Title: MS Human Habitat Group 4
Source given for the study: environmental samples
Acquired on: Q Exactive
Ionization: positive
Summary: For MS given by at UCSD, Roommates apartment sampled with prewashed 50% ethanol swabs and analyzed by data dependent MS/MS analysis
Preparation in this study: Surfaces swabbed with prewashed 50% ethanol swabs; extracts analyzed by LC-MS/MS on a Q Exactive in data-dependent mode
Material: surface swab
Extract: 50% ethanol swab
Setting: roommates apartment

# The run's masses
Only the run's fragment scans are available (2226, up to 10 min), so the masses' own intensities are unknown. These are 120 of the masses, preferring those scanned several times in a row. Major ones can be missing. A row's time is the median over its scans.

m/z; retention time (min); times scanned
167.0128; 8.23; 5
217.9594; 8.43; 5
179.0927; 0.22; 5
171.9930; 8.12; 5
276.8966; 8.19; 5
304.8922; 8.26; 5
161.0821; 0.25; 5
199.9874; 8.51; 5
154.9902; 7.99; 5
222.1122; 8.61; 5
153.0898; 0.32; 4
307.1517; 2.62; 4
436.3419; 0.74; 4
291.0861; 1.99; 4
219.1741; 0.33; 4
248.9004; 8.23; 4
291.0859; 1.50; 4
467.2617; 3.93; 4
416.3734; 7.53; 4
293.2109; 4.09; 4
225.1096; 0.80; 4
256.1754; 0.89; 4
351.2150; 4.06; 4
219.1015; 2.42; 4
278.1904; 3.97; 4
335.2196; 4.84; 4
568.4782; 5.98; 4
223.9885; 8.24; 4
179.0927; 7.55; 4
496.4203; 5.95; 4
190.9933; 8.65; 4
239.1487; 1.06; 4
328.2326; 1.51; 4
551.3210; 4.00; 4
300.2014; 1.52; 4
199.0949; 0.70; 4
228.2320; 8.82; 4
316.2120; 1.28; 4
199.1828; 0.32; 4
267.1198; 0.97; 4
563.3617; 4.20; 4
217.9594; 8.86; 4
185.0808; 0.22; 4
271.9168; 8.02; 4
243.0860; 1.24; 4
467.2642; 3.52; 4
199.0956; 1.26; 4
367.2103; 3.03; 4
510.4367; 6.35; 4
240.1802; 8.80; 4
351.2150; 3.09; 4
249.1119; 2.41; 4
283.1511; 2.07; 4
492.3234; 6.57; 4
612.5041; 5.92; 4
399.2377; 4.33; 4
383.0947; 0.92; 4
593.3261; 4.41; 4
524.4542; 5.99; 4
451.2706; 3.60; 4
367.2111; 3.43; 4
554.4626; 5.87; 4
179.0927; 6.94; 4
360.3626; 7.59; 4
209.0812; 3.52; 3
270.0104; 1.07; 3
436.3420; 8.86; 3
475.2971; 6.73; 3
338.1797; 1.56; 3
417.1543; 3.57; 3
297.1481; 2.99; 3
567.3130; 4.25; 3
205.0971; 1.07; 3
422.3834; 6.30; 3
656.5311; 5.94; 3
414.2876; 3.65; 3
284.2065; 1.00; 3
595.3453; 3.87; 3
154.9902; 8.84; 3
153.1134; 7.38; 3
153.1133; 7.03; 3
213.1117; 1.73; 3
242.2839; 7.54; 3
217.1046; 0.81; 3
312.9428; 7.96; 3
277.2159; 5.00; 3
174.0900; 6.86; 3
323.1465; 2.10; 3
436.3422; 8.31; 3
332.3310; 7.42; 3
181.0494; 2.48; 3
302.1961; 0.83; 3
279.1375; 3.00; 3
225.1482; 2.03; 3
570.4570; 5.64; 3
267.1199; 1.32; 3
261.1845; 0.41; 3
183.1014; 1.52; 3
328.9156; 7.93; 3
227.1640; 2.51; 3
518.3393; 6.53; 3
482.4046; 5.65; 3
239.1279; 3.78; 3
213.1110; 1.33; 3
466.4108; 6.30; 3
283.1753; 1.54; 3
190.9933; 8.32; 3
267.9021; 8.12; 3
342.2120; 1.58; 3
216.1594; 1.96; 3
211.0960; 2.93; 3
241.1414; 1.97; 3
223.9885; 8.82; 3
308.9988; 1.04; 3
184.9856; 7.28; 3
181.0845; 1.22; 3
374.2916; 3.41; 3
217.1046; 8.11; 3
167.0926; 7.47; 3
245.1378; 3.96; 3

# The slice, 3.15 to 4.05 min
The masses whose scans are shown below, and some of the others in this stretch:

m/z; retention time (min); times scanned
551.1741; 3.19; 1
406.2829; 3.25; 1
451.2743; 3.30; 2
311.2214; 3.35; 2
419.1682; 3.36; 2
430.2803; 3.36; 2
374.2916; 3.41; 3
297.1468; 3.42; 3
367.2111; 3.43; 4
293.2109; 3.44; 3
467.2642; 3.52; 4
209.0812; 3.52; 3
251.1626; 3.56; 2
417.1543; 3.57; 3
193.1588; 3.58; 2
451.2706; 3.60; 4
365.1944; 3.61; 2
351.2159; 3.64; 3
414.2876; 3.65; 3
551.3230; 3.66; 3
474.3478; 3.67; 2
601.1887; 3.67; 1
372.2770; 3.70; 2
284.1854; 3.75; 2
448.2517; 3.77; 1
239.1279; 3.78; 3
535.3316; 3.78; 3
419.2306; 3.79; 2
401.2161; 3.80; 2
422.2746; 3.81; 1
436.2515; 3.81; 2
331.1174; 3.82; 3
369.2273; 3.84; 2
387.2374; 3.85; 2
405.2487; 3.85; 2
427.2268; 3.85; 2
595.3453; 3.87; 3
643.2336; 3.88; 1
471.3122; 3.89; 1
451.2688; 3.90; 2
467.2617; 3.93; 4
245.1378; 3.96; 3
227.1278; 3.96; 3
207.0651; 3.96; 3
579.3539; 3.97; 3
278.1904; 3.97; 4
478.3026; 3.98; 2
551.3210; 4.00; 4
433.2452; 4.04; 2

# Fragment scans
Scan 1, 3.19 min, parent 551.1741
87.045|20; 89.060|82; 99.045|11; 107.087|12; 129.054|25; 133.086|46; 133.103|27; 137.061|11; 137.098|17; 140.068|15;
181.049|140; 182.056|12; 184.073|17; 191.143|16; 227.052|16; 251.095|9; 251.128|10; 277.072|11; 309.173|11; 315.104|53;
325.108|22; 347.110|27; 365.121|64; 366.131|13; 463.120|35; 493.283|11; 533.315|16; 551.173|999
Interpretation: Small ions: 133.086 C6H13O3+, 89.060 C4H9O2+.

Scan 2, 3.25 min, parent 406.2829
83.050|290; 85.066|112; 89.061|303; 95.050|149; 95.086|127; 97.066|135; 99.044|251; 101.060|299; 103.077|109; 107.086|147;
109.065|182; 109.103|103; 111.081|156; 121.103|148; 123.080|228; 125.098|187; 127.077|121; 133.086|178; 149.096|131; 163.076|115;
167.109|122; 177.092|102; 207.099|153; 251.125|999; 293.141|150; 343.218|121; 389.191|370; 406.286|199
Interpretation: Small ions: 149.096 C10H13O+, 133.086 C6H13O3+, 123.080 C8H11O+, 111.081 C7H11O+, 109.065 C7H9O+, 107.086 C8H11+, 101.060 C5H9O2+, 99.044 C5H7O2+, 95.086 C7H11+, 95.050 C6H7O+, 83.050 C5H7O+.

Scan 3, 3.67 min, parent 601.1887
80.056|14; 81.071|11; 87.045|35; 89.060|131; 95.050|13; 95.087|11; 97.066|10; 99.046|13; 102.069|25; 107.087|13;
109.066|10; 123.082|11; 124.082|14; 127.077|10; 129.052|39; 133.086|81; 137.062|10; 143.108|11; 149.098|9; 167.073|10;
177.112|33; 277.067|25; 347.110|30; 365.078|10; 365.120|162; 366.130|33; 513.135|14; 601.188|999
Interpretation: Tentatively O=C(OCCOCCO)c1ccccc1C(=O)OCCOCCOC(=O)c1ccccc1C(=O)OCCOCCO (C28H34O13, [M+Na]+). Estimated probability 0.59.
Peak formulas, by exact mass:
- 87.045 C4H7O2+
- 89.060 C4H9O2+
- 129.052 C4H10NaO3+
- 133.086 C6H13O3+
- 177.112 C8H17O4+
- 277.067 C12H14NaO6+
- 347.110 C16H20NaO7+
- 365.120 C16H22NaO8+
- 513.135 C24H26NaO11+ loss of C4H8O2
- 601.188 C28H34NaO13+ (precursor)
Candidates for C28H34O13 [M+Na]+, with the chance of each:
- O=C(OCCOCCO)c1ccccc1C(=O)OCCOCCOC(=O)c1ccccc1C(=O)OCCOCCO (0.59)
- other (0.41)

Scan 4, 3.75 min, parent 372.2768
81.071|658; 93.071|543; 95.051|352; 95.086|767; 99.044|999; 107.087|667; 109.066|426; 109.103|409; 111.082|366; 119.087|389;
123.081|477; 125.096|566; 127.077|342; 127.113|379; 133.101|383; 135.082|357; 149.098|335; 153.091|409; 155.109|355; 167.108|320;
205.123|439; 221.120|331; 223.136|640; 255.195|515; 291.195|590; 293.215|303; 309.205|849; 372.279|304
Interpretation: Small ions: 133.101 C10H13+, 125.096 C8H13O+, 123.081 C8H11O+, 99.044 C5H7O2+, 95.086 C7H11+.

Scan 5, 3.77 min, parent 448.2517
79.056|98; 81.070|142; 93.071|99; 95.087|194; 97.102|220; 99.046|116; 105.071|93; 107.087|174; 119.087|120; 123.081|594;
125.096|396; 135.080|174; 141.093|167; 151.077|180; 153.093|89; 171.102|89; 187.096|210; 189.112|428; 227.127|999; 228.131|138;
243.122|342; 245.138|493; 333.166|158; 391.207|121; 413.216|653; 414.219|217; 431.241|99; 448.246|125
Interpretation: Ion formula probably C21H38NO9+.
Peak formulas, by exact mass:
- 81.070 C6H9+
- 97.102 C7H13+
- 123.081 C8H11O+
- 125.096 C8H13O+
- 135.080 C9H11O+
- 171.102 C9H15O3+
- 187.096 C9H15O4+
- 189.112 C9H17O4+
- 227.127 C12H19O4+
- 243.122 C12H19O5+
- 245.138 C12H21O5+
- 413.216 C21H33O8+ loss of H2O + NH3

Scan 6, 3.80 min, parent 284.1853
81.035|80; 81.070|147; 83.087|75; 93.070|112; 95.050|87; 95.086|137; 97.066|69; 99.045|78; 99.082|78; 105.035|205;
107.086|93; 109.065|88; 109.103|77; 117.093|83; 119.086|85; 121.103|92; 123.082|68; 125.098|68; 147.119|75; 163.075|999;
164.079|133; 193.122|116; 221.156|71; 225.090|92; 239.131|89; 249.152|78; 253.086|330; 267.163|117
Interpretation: Ion formula probably C15H26NO4+. Much of the strong signal is not assigned to this ion.

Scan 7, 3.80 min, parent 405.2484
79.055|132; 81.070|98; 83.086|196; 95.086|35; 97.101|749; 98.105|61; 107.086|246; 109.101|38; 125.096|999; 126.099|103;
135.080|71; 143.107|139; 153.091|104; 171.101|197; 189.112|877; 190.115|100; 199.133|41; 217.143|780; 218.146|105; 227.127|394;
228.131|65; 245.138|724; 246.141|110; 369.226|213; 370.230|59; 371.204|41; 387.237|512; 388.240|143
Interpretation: Ion formula probably C20H37O8+.
Peak formulas, by exact mass:
- 79.055 C6H7+
- 81.070 C6H9+
- 83.086 C6H11+
- 97.101 C7H13+
- 107.086 C8H11+
- 125.096 C8H13O+
- 135.080 C9H11O+
- 143.107 C8H15O2+
- 153.091 C9H13O2+
- 171.101 C9H15O3+
- 189.112 C9H17O4+
- 199.133 C11H19O3+
- 217.143 C11H21O4+
- 227.127 C12H19O4+
- 245.138 C12H21O5+
- 369.226 C20H33O6+ loss of 2 H2O
- 387.237 C20H35O7+ loss of H2O

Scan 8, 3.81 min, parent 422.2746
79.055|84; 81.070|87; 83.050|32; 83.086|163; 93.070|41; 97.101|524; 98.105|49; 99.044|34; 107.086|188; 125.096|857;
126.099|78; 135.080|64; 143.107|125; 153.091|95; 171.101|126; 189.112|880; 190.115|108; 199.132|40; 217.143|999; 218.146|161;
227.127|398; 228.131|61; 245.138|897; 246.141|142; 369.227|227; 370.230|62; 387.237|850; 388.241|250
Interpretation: Ion formula probably C20H40NO8+.
Peak formulas, by exact mass:
- 79.055 C6H7+
- 81.070 C6H9+
- 83.086 C6H11+
- 93.070 C7H9+
- 97.101 C7H13+
- 107.086 C8H11+
- 125.096 C8H13O+
- 135.080 C9H11O+
- 143.107 C8H15O2+
- 153.091 C9H13O2+
- 171.101 C9H15O3+
- 189.112 C9H17O4+
- 199.132 C11H19O3+
- 217.143 C11H21O4+
- 227.127 C12H19O4+
- 245.138 C12H21O5+
- 369.227 C20H33O6+ loss of 2 H2O + NH3
- 387.237 C20H35O7+ loss of H2O + NH3

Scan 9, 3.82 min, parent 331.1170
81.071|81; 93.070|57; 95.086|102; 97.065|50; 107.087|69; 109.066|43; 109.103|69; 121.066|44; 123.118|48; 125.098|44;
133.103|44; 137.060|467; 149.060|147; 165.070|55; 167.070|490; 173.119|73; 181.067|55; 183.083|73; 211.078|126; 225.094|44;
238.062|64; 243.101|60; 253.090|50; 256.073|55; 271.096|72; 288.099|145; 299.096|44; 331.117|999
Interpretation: Ion C18H19O6+, likely [M+H]+ of C18H18O6; structure open. Estimated probability 0.80.
Peak formulas, by exact mass:
- 93.070 C7H9+
- 95.086 C7H11+
- 97.065 C6H9O+
- 137.060 C8H9O2+
- 149.060 C9H9O2+
- 165.070 C13H9+
- 167.070 C9H11O3+
- 238.062 C15H10O3+•
- 243.101 C15H15O3+ loss of C3H4O3
- 256.073 C15H12O4+•
- 271.096 C16H15O4+ loss of C2H4O2
- 288.099 C16H16O5+•
- 331.117 C18H19O6+ (precursor)

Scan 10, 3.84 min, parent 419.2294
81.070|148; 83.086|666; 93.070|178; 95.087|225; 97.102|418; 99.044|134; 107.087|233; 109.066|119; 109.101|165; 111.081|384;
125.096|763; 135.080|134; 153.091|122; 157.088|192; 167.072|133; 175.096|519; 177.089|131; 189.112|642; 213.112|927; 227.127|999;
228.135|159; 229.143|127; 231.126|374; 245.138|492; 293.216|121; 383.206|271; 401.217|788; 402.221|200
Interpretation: Ion formula probably C20H35O9+.
Peak formulas, by exact mass:
- 81.070 C6H9+
- 83.086 C6H11+
- 93.070 C7H9+
- 97.102 C7H13+
- 99.044 C5H7O2+
- 109.101 C8H13+
- 111.081 C7H11O+
- 125.096 C8H13O+
- 135.080 C9H11O+
- 153.091 C9H13O2+
- 175.096 C8H15O4+
- 189.112 C9H17O4+
- 213.112 C11H17O4+
- 227.127 C12H19O4+
- 229.143 C12H21O4+
- 245.138 C12H21O5+
- 383.206 C20H31O7+ loss of 2 H2O
- 401.217 C20H33O8+ loss of H2O

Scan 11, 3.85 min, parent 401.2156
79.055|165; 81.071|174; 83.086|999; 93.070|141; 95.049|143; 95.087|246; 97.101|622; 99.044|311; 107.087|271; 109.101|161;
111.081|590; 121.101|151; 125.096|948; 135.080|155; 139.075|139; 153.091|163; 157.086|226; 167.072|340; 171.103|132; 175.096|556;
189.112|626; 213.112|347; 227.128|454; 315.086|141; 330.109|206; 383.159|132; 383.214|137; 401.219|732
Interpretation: Ion formula probably C20H33O8+. This ion alone may not settle the call. Estimated probability 0.74.
Peak formulas, by exact mass:
- 79.055 C6H7+
- 83.086 C6H11+
- 93.070 C7H9+
- 95.049 C6H7O+
- 97.101 C7H13+
- 99.044 C5H7O2+
- 109.101 C8H13+
- 111.081 C7H11O+
- 121.101 C9H13+
- 125.096 C8H13O+
- 135.080 C9H11O+
- 139.075 C8H11O2+
- 153.091 C9H13O2+
- 157.086 C8H13O3+
- 175.096 C8H15O4+
- 189.112 C9H17O4+
- 213.112 C11H17O4+
- 227.128 C12H19O4+
- 401.219 C20H33O8+ (precursor)

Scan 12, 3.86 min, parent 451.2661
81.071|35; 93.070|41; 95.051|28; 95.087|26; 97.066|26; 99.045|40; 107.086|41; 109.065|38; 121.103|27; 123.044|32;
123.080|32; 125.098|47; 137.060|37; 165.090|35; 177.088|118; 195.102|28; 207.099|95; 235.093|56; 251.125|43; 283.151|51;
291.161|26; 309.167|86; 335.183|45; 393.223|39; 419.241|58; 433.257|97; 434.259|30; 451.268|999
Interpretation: Ion formula probably C23H40NaO7+. The call may need more than this one scan. Estimated probability 0.66.
Peak formulas, by exact mass:
- 81.071 C6H9+
- 93.070 C7H9+
- 107.086 C8H11+
- 109.065 C7H9O+
- 123.044 C7H7O2+
- 123.080 C8H11O+
- 137.060 C8H9O2+
- 177.088 C9H14NaO2+
- 195.102 C11H15O3+
- 207.099 C10H16NaO3+
- 235.093 C11H16NaO4+
- 251.125 C12H20NaO4+
- 283.151 C13H24NaO5+
- 309.167 C15H26NaO5+
- 335.183 C17H28NaO5+
- 419.241 C22H36NaO6+ loss of CH4O
- 433.257 C23H38NaO6+ loss of H2O
- 451.268 C23H40NaO7+ (precursor)

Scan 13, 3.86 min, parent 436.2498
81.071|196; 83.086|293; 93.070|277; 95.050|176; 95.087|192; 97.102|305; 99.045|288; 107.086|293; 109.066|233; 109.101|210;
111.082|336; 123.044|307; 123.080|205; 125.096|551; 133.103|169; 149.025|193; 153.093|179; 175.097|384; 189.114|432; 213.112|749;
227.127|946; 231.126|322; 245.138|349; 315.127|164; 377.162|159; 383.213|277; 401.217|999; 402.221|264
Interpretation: Small ions: 125.096 C8H13O+, 123.080 C8H11O+, 109.101 C8H13+, 107.086 C8H11+, 97.102 C7H13+, 93.070 C7H9+, 83.086 C6H11+.

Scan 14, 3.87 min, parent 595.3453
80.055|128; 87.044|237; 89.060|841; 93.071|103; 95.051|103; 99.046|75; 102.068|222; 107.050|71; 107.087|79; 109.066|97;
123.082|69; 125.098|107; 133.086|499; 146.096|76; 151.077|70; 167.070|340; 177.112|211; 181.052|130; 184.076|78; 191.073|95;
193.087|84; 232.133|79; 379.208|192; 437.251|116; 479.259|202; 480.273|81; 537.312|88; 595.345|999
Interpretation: Small ions: 146.096 C10H12N+, 133.086 C6H13O3+, 89.060 C4H9O2+, 87.044 C4H7O2+.

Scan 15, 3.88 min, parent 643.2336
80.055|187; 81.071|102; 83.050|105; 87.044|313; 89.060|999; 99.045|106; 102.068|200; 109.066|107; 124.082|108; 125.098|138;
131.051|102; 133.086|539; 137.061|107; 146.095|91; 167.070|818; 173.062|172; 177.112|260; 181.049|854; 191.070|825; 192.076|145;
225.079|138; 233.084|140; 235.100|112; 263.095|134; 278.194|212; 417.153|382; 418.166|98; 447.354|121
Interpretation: Small ions: 133.086 C6H13O3+, 89.060 C4H9O2+, 87.044 C4H7O2+.

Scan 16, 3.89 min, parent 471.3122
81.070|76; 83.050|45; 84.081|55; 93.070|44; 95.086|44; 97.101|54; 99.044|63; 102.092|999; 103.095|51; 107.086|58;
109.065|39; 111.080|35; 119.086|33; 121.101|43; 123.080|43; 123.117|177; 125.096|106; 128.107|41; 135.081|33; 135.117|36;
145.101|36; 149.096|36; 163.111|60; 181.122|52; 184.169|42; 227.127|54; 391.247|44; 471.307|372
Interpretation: Small ions: 125.096 C8H13O+, 123.117 C9H15+, 107.086 C8H11+, 102.092 C5H12NO+, 99.044 C5H7O2+, 97.101 C7H13+, 84.081 C5H10N+, 81.070 C6H9+.

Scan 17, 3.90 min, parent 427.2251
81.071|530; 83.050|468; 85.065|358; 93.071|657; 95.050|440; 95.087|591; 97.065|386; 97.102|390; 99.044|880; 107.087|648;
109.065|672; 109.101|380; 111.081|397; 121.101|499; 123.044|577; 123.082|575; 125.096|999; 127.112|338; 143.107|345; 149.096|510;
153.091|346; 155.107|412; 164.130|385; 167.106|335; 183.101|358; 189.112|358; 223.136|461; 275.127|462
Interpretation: Small ions: 155.107 C9H15O2+, 149.096 C10H13O+, 127.112 C8H15O+, 125.096 C8H13O+, 123.044 C7H7O2+, 121.101 C9H13+, 111.081 C7H11O+, 109.101 C8H13+, 109.065 C7H9O+, 99.044 C5H7O2+, 97.102 C7H13+, 97.065 C6H9O+, 95.050 C6H7O+, 85.065 C5H9O+, 83.050 C5H7O+.

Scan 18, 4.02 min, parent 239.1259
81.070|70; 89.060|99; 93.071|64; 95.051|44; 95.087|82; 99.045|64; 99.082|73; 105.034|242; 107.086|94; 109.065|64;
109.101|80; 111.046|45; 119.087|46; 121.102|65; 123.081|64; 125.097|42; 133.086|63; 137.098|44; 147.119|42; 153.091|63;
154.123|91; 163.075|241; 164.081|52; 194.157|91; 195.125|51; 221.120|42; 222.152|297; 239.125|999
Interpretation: The ion is C11H20NaO4+. This ion alone may not settle the call.

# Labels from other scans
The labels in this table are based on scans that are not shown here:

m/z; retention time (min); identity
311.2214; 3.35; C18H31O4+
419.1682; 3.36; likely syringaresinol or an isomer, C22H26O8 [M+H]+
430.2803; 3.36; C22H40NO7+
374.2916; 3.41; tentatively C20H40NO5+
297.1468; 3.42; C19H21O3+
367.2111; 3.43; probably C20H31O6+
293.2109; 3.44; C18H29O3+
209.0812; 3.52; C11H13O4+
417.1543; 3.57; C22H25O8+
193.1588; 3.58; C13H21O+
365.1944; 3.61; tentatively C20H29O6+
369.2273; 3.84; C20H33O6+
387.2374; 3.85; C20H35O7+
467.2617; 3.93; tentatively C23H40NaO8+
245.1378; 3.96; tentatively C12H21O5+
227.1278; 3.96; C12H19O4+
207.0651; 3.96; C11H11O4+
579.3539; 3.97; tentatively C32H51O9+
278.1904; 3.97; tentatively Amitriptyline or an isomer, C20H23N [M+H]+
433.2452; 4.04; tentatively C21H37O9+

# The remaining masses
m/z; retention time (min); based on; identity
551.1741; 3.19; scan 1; no label
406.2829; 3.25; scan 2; no label
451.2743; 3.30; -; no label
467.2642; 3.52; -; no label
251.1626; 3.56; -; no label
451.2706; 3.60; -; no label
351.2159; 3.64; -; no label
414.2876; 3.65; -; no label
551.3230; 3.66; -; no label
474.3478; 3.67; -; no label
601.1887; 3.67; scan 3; tentatively O=C(OCCOCCO)c1ccccc1C(=O)OCCOCCOC(=O)c1ccccc1C(=O)OCCOCCO, C28H34O13 [M+Na]+, usually a lab contaminant
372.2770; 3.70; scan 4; no label
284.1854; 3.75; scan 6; tentatively C15H26NO4+ (the spectrum may be mixed)
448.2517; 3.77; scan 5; tentatively C21H38NO9+
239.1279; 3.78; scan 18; probably C11H20NaO4+
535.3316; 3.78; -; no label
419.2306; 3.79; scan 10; tentatively C20H35O9+
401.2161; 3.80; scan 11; tentatively C20H33O8+
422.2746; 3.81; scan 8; tentatively C20H40NO8+
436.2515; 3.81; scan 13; no label
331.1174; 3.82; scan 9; probably C18H18O6 [M+H]+
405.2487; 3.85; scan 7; tentatively C20H37O8+
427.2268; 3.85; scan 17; no label
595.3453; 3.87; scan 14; no label
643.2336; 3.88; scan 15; no label
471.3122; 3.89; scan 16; no label
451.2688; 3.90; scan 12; tentatively C23H40NaO7+
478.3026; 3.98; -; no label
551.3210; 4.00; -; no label